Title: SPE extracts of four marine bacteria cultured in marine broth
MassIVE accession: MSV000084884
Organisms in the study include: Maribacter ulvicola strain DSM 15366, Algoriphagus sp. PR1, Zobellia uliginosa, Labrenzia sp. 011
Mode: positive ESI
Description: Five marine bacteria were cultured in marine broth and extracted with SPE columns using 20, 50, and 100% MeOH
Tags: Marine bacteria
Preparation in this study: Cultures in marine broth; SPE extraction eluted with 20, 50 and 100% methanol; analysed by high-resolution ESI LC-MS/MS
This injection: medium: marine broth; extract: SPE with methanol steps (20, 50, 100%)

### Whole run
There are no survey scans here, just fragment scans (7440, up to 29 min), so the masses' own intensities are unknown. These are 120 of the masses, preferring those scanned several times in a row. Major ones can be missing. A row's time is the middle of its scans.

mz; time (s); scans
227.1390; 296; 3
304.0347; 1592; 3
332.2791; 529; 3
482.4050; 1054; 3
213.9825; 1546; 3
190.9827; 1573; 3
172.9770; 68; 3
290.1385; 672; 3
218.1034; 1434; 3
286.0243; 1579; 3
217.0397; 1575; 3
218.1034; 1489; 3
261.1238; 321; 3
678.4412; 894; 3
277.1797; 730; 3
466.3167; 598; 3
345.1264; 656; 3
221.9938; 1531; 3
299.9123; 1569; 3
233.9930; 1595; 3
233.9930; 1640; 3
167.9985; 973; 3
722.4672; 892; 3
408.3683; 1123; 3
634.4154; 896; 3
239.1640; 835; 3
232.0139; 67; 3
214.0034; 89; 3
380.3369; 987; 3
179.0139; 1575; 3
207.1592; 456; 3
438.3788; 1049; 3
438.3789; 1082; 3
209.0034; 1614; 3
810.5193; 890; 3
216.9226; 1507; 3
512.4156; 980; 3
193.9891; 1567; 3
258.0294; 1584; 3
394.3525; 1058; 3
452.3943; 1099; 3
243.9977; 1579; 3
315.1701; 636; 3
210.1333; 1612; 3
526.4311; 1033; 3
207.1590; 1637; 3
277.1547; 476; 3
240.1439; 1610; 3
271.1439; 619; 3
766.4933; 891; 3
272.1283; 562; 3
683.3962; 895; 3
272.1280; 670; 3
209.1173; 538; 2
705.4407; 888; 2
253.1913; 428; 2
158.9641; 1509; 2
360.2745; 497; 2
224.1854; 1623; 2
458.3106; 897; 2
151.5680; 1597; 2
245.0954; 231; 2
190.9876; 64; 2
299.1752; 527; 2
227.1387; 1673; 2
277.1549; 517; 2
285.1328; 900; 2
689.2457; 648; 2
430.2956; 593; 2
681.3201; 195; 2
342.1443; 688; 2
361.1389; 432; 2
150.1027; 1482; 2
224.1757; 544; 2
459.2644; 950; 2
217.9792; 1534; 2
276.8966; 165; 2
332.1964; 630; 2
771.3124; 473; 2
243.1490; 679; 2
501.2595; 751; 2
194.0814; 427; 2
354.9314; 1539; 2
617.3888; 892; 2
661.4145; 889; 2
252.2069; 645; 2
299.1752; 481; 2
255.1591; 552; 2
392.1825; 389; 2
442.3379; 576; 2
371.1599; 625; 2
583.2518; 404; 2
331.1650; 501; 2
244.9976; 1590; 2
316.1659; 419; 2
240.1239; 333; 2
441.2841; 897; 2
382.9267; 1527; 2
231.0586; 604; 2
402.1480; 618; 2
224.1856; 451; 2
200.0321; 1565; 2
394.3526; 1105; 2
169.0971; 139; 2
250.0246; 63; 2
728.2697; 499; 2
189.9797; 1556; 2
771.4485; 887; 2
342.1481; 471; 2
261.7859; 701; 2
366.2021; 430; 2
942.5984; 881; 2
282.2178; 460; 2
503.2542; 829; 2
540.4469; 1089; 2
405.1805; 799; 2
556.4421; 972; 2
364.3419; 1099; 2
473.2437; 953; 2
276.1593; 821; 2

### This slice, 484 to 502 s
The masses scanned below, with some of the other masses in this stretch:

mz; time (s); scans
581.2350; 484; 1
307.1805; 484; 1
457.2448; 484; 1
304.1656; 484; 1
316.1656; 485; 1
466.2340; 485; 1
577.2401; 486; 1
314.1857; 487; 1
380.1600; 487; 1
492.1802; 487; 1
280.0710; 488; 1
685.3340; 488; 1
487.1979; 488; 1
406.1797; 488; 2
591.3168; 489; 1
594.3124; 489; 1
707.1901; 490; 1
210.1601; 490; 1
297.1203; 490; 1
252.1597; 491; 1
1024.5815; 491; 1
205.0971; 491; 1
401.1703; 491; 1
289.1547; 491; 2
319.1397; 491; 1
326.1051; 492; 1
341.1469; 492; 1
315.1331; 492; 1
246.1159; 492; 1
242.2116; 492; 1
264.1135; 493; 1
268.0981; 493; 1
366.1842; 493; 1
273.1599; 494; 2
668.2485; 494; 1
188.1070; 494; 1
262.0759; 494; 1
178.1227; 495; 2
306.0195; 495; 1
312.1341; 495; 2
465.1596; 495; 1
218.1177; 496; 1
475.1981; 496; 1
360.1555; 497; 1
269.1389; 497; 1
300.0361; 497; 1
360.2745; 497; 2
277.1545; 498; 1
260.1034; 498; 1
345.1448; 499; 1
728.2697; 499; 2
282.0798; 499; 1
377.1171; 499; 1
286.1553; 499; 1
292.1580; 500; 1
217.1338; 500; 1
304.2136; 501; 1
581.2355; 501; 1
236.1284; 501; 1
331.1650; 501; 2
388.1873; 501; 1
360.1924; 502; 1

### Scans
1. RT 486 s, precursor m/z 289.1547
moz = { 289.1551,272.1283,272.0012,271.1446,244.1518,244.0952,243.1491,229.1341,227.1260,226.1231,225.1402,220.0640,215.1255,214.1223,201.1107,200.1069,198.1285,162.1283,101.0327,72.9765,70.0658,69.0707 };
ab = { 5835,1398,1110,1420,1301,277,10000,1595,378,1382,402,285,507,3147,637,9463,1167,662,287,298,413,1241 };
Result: Likely formula C16H20N2O3 ([M+H]+, ion C16H21N2O3+).
Structure candidates for C16H20N2O3 [M+H]+, most likely first: CC(C)=CCc1cc(O)c2c(CC(N)C(=O)O)c[nH]c2c1 (6%) | C=CC(C)(C)C1(CC(N)C(=O)O)C(=O)Nc2ccccc21 (in silico) (5%) | something else (89%)
Peaks: m/z 69.0707 C5H9+ | m/z 70.0658 C4H8N+ | m/z 162.1283 C11H16N+ | m/z 198.1285 C14H16N+ | m/z 200.1069 C13H14NO+ | m/z 214.1223 C14H16NO+ | m/z 226.1231 C15H16NO+ | m/z 229.1341 C14H17N2O+ | m/z 243.1491 C15H19N2O+ | m/z 271.1446 C16H19N2O2+ | m/z 272.1283 C16H18NO3+ | m/z 289.1551 precursor

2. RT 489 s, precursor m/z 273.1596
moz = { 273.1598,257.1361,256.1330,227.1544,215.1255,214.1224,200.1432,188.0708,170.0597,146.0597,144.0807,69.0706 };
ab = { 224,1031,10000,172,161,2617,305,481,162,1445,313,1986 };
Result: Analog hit: Tryptophan butyl ester | CCCCOC(=O)C(N)Cc1c[nH]c2ccccc12 | [M+H]+ | delta +12.0000 | +C. That gives C16H20N2O2 ([M+H]+). The scaffold is a hypothesis.
Peaks: m/z 69.0706 C5H9+ | m/z 144.0807 C10H10N+ | m/z 146.0597 C9H8NO+ | m/z 170.0597 C11H8NO+ | m/z 188.0708 C11H10NO2+ | m/z 214.1224 C14H16NO+ | m/z 256.1330 C16H18NO2+ | m/z 273.1598 precursor

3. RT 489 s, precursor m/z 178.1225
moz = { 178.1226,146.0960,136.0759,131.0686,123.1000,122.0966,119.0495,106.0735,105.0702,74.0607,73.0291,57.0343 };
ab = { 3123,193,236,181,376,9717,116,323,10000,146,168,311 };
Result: [M+H]+ of C11H15NO, probably N-Phenethylpropionamide, CCC(=O)NCCc1ccccc1. Likely class: Benzene and substituted derivatives.
Structure candidates for C11H15NO [M+H]+, most likely first: N-Phenethylpropionamide, CCC(=O)NCCc1ccccc1 (76%) | something else (24%)
Peaks: m/z 105.0702 C8H9+ (piece *CCc1ccccc1) | m/z 122.0966 C8H12N+ (piece *NCCc1ccccc1) | m/z 178.1226 precursor

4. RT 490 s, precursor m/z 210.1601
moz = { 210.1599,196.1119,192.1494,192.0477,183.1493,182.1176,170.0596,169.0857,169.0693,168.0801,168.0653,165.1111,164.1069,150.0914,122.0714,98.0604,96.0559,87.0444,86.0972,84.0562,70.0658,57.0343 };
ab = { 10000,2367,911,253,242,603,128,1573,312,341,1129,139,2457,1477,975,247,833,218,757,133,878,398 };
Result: Likely formula C11H19N3O ([M+H]+, ion C11H20N3O+).
Structure candidates for C11H19N3O [M+H]+, most likely first: ethirimol, CCCCc1c(C)[nH]c(NCC)nc1=O (7%) | Strepimidazole B, CCCCCCCC(=O)c1cnc(N)[nH]1 (4%) | Strepimidazole A, CC(C)CCCCC(=O)c1cnc(N)[nH]1 (4%) | something else (85%)
Peaks: m/z 57.0343 C3H5O+ | m/z 70.0658 C4H8N+ | m/z 84.0562 C3H6N3+ | m/z 86.0972 C5H12N+ | m/z 96.0559 C4H6N3+ | m/z 122.0714 C6H8N3+ | m/z 150.0914 C9H12NO+ | m/z 164.1069 C10H14NO+ | m/z 183.1493 C10H19N2O+ | m/z 192.1494 C11H18N3+ | m/z 210.1599 precursor

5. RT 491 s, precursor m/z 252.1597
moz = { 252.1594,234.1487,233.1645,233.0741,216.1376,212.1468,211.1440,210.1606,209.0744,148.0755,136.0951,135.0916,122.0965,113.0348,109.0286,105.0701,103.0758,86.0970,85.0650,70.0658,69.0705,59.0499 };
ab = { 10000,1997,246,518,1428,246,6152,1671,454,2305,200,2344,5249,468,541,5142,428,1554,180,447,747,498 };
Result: Likely formula C14H21NO3 ([M+H]+, ion C14H22NO3+).
Peaks: m/z 59.0499 C3H7O+ | m/z 69.0705 C5H9+ | m/z 70.0658 C4H8N+ | m/z 86.0970 C5H12N+ | m/z 103.0758 C5H11O2+ | m/z 105.0701 C8H9+ | m/z 109.0286 C6H5O2+ | m/z 122.0965 C8H12N+ | m/z 148.0755 C9H10NO+ | m/z 216.1376 C14H18NO+ | m/z 234.1487 C14H20NO2+ | m/z 252.1594 precursor

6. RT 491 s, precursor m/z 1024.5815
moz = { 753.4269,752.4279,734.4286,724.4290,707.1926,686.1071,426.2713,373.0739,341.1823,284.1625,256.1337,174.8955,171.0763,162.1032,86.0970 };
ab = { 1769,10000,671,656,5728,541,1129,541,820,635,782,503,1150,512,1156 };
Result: Low-mass fragments fit 171.0763 C7H11N2O3+, 86.0970 C5H12N+. No confident formula. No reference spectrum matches.

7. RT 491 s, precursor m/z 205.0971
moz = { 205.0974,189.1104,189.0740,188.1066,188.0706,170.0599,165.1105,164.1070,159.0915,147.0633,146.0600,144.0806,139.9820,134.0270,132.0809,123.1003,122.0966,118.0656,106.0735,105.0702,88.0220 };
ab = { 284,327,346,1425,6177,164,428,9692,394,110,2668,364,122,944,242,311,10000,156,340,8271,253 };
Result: Likely formula C11H12N2O2 ([M+H]+, ion C11H13N2O2+). Likely class: Indoles and derivatives.
Structure candidates for C11H12N2O2 [M+H]+, most likely first: Tryptophan, NC(Cc1c[nH]c2ccccc12)C(=O)O (18%) | 2-(1H-indol-3-ylmethylamino)acetic acid, O=C(O)CNCc1c[nH]c2ccccc12 (8%) | something else (74%)
Peaks: m/z 105.0702 C8H9+ | m/z 122.0966 C8H12N+ | m/z 146.0600 C9H8NO+ | m/z 188.0706 C11H10NO2+ | m/z 205.0974 precursor

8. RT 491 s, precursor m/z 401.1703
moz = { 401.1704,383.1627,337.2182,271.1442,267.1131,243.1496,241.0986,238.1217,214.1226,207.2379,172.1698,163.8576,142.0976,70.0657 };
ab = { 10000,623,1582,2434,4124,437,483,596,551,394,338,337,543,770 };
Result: Low-mass fragments fit 172.1698 C10H22NO+, 70.0657 C4H8N+. Commonly read as 70.0657 (proline immonium), though other structures fit. No confident formula. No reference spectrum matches.

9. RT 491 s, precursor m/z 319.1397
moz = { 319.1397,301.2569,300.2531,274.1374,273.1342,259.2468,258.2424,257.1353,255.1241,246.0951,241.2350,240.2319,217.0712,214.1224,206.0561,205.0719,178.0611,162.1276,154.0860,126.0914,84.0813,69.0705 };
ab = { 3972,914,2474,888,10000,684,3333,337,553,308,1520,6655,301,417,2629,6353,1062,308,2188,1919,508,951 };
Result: Neutral losses: CH2O2 to 273.1342. Low-mass fragments fit 126.0914 C7H12NO+, 84.0813 C5H10N+, 69.0705 C5H9+. No confident formula. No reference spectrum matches.

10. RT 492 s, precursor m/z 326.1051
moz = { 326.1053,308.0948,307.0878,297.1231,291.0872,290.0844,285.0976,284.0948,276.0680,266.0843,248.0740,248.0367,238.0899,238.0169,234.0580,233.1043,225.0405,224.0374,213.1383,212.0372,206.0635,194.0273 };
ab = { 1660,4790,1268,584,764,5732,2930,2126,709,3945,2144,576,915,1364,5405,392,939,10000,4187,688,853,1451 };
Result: Likely formula C15H19NO5S ([M+H]+, ion C15H20NO5S+).
Peaks: m/z 194.0273 C9H8NO2S+ | m/z 206.0635 C11H12NOS+ | m/z 212.0372 C9H10NO3S+ | m/z 224.0374 C10H10NO3S+ | m/z 234.0580 C12H12NO2S+ | m/z 238.0169 C10H8NO4S+ | m/z 238.0899 C12H16NO2S+ | m/z 248.0367 C12H10NO3S+ | m/z 248.0740 C13H14NO2S+ | m/z 266.0843 C13H16NO3S+ | m/z 276.0680 C14H14NO3S+ | m/z 284.0948 C13H18NO4S+ | m/z 290.0844 C15H16NO3S+ | m/z 307.0878 C15H17NO4S+• | m/z 308.0948 C15H18NO4S+ | m/z 326.1053 precursor

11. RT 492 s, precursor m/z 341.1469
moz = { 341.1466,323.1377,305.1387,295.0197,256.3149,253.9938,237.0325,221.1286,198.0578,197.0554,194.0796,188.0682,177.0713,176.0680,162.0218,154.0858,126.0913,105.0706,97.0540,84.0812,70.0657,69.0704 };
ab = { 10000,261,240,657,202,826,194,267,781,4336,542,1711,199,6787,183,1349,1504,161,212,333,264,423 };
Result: Ion formula C17H22N2NaO4+; adduct and structure open. This ion alone may not settle the call.
Peaks: m/z 69.0704 C5H9+ | m/z 84.0812 C5H10N+ | m/z 126.0913 C7H12NO+ | m/z 154.0858 C8H12NO2+ | m/z 176.0680 C8H11NNaO2+ | m/z 188.0682 C9H11NNaO2+ | m/z 194.0796 C8H13NNaO3+ | m/z 197.0554 C8H9N2O4+ | m/z 341.1466 precursor

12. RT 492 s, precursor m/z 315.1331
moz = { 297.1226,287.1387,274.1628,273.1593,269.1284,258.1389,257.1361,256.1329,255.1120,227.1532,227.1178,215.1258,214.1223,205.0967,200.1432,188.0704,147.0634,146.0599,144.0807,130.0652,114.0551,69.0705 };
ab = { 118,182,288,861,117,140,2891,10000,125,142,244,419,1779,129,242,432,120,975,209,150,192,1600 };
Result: Ranked ion formulas (unconfirmed): C17H19N2O4+, score 0.61. If right, neutral C17H18N2O4, [M+H]+. Assuming C17H19N2O4+: assigned product ions: 256.1329 C16H18NO2+, 214.1223 C14H16NO+, 188.0704 C11H10NO2+, 146.0599 C9H8NO+, 69.0705 C5H9+. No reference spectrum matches.

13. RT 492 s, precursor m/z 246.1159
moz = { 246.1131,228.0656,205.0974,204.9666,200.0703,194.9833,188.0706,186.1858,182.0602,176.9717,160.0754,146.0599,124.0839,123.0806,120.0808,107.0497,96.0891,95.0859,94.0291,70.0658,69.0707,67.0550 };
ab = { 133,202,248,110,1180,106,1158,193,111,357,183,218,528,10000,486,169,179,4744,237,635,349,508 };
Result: Ion formula probably C11H20NO3S+.
Peaks: m/z 67.0550 C5H7+ | m/z 70.0658 C4H8N+ | m/z 95.0859 C7H11+ | m/z 120.0808 C8H10N+ | m/z 123.0806 C8H11O+ | m/z 246.1131 precursor

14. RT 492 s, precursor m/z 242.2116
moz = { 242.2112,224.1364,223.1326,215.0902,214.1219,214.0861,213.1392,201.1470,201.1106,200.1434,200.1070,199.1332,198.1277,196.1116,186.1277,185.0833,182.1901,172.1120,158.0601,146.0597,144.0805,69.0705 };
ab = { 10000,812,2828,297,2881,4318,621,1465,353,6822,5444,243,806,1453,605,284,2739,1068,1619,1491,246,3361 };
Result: Likely formula C14H27NO2 ([M+H]+, ion C14H28NO2+).

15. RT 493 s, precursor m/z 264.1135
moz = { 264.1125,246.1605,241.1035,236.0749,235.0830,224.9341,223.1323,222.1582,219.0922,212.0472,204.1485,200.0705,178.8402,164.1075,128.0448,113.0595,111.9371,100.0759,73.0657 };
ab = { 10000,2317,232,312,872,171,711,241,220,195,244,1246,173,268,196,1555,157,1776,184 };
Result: Low-mass fragments fit 100.0759 C5H10NO+, 73.0657 C4H9O+. No confident formula. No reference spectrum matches.

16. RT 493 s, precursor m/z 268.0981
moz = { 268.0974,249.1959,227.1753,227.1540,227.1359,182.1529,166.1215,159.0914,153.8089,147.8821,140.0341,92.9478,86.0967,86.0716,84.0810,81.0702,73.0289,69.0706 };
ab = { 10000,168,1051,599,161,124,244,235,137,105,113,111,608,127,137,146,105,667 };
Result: Ion formula probably C11H19NNaO3S+. This ion alone may not settle the call.

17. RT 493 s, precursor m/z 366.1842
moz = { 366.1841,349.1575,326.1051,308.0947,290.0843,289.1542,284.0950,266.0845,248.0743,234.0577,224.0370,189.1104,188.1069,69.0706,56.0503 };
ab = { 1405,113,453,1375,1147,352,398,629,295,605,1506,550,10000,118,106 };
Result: Ranked ion formulas (unconfirmed): C18H28N3O3S+, score 0.49. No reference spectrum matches.

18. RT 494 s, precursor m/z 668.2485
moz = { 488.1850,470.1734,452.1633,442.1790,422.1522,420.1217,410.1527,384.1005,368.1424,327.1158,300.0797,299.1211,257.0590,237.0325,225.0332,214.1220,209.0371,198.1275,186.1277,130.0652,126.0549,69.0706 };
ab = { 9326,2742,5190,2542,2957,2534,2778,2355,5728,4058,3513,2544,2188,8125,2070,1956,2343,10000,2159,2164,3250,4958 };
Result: Neutral losses: C6H12O6 to 488.1850. Low-mass fragments fit 130.0652 C9H8N+, 69.0706 C5H9+. Commonly read as 130.0652 (indole methylene), though other structures fit. Ranked ion formulas (unconfirmed): C38H38NO10+, score 0.27. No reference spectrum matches.

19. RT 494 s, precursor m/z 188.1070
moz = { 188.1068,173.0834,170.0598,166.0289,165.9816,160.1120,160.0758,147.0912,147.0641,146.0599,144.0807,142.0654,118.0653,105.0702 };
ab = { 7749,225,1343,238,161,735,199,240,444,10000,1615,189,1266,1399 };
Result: Ion formula C12H14NO+; adduct and structure open.
Peaks: m/z 105.0702 C8H9+ | m/z 118.0653 C8H8N+ | m/z 144.0807 C10H10N+ | m/z 146.0599 C9H8NO+ | m/z 160.1120 C11H14N+ | m/z 188.1068 precursor

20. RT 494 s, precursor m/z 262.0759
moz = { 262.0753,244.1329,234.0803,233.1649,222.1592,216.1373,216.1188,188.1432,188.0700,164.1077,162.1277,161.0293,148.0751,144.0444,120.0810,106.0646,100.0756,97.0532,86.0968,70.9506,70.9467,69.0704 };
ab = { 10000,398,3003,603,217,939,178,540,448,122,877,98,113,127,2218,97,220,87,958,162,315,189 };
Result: Neutral losses: CO to 234.0803. Low-mass fragments fit 120.0810 C8H10N+, 86.0968 C5H12N+, 69.0704 C5H9+. Commonly read as 120.0810 (phenylalanine immonium), 86.0968 (leucine or isoleucine immonium), though other structures fit. Ranked ion formulas (unconfirmed): C12H18Cl2NO+, score 0.36. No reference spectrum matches.

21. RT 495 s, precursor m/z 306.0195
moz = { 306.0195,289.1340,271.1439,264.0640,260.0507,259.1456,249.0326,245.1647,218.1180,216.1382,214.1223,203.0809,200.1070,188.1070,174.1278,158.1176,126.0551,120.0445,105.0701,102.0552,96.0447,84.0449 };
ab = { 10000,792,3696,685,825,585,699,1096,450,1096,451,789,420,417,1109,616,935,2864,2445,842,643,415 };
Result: Low-mass fragments fit 105.0701 C8H9+, 102.0552 C4H8NO2+, 96.0447 C5H6NO+, 84.0449 C4H6NO+. No confident formula. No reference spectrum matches.

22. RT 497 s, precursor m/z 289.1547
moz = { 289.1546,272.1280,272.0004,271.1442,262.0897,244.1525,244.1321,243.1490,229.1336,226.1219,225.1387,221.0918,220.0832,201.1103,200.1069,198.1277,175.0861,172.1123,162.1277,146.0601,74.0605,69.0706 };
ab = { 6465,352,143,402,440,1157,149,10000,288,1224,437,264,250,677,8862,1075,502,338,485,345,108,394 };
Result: Likely formula C16H20N2O3 ([M+H]+, ion C16H21N2O3+).
Structure candidates for C16H20N2O3 [M+H]+, most likely first: CC(C)=CCc1cc(O)c2c(CC(N)C(=O)O)c[nH]c2c1 (6%) | C=CC(C)(C)C1(CC(N)C(=O)O)C(=O)Nc2ccccc21 (in silico) (5%) | something else (89%)
Peaks: m/z 162.1277 C11H16N+ | m/z 175.0861 C10H11N2O+ | m/z 198.1277 C14H16N+ | m/z 200.1069 C13H14NO+ | m/z 225.1387 C15H17N2+ | m/z 226.1219 C15H16NO+ | m/z 243.1490 C15H19N2O+ | m/z 271.1442 C16H19N2O2+ | m/z 289.1546 precursor

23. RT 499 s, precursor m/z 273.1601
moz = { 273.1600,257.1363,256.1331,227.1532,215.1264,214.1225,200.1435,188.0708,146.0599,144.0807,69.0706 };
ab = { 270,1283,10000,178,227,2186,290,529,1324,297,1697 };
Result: Level 3: related to the [M+H]+ ion of Tryptophan butyl ester, CCCCOC(=O)C(N)Cc1c[nH]c2ccccc12, with +C (+12.0000 Da). Formula C16H20N2O2, [M+H]+. The link is tentative.
Peaks: m/z 69.0706 C5H9+ | m/z 144.0807 C10H10N+ | m/z 146.0599 C9H8NO+ | m/z 188.0708 C11H10NO2+ | m/z 214.1225 C14H16NO+ | m/z 256.1331 C16H18NO2+ | m/z 273.1600 precursor

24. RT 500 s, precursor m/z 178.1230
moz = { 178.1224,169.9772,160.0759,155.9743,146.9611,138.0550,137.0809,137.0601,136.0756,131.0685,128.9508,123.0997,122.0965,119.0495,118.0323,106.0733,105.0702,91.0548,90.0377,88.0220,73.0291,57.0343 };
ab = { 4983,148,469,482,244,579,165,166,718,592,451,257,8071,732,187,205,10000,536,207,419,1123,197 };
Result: [M+H]+ of C11H15NO, probably N-Phenethylpropionamide, CCC(=O)NCCc1ccccc1. Likely class: Benzene and substituted derivatives.
Structure candidates for C11H15NO [M+H]+, most likely first: N-Phenethylpropionamide, CCC(=O)NCCc1ccccc1 (74%) | something else (26%)
Peaks: m/z 91.0548 C7H7+ benzyl/tropylium | m/z 105.0702 C8H9+ (piece *CCc1ccccc1) | m/z 119.0495 C8H7O+ | m/z 122.0965 C8H12N+ (piece *NCCc1ccccc1) | m/z 136.0756 C8H10NO+ | m/z 178.1224 precursor

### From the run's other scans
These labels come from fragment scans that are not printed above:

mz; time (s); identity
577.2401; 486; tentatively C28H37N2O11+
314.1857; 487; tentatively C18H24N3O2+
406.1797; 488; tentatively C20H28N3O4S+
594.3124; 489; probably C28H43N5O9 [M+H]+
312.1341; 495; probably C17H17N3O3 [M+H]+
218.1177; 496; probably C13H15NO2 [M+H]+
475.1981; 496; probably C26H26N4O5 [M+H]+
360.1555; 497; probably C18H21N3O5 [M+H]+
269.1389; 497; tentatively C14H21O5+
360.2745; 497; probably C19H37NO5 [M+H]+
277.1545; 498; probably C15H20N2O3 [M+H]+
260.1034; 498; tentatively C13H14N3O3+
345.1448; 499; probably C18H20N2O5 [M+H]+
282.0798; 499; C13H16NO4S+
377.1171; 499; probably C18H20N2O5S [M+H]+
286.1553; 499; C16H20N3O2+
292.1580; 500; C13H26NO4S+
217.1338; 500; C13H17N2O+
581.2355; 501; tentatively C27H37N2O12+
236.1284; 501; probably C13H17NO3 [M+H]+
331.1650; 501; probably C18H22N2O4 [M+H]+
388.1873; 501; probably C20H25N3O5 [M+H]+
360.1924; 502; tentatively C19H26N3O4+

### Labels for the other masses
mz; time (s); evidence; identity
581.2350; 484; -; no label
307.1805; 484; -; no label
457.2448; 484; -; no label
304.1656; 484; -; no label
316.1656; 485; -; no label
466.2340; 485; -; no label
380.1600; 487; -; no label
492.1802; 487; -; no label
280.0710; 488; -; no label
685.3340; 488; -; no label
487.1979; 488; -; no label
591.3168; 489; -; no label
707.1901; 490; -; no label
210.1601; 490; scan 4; probably C11H19N3O [M+H]+
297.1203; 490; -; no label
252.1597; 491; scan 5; probably C14H21NO3 [M+H]+
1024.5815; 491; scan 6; no label
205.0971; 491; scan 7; probably C11H12N2O2 [M+H]+
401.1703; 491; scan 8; no label
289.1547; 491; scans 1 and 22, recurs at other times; probably C16H20N2O3 [M+H]+ (perhaps background, or a peak's tail)
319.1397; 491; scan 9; no label
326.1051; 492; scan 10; probably C15H19NO5S [M+H]+
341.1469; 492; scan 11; probably C17H22N2NaO4+
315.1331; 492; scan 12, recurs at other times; no label (perhaps background, or a peak's tail)
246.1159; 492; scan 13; tentatively C11H20NO3S+
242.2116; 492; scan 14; probably C14H27NO2 [M+H]+
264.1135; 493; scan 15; no label
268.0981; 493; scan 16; tentatively C11H19NNaO3S+
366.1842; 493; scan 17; no label
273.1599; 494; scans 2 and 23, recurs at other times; probably C16H20N2O2 [M+H]+ (perhaps background, or a peak's tail)
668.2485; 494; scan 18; no label
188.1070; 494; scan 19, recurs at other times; C12H14NO+ (perhaps background, or a peak's tail)
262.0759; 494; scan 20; no label
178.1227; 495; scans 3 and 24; likely N-Phenethylpropionamide, C11H15NO [M+H]+
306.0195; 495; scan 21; no label
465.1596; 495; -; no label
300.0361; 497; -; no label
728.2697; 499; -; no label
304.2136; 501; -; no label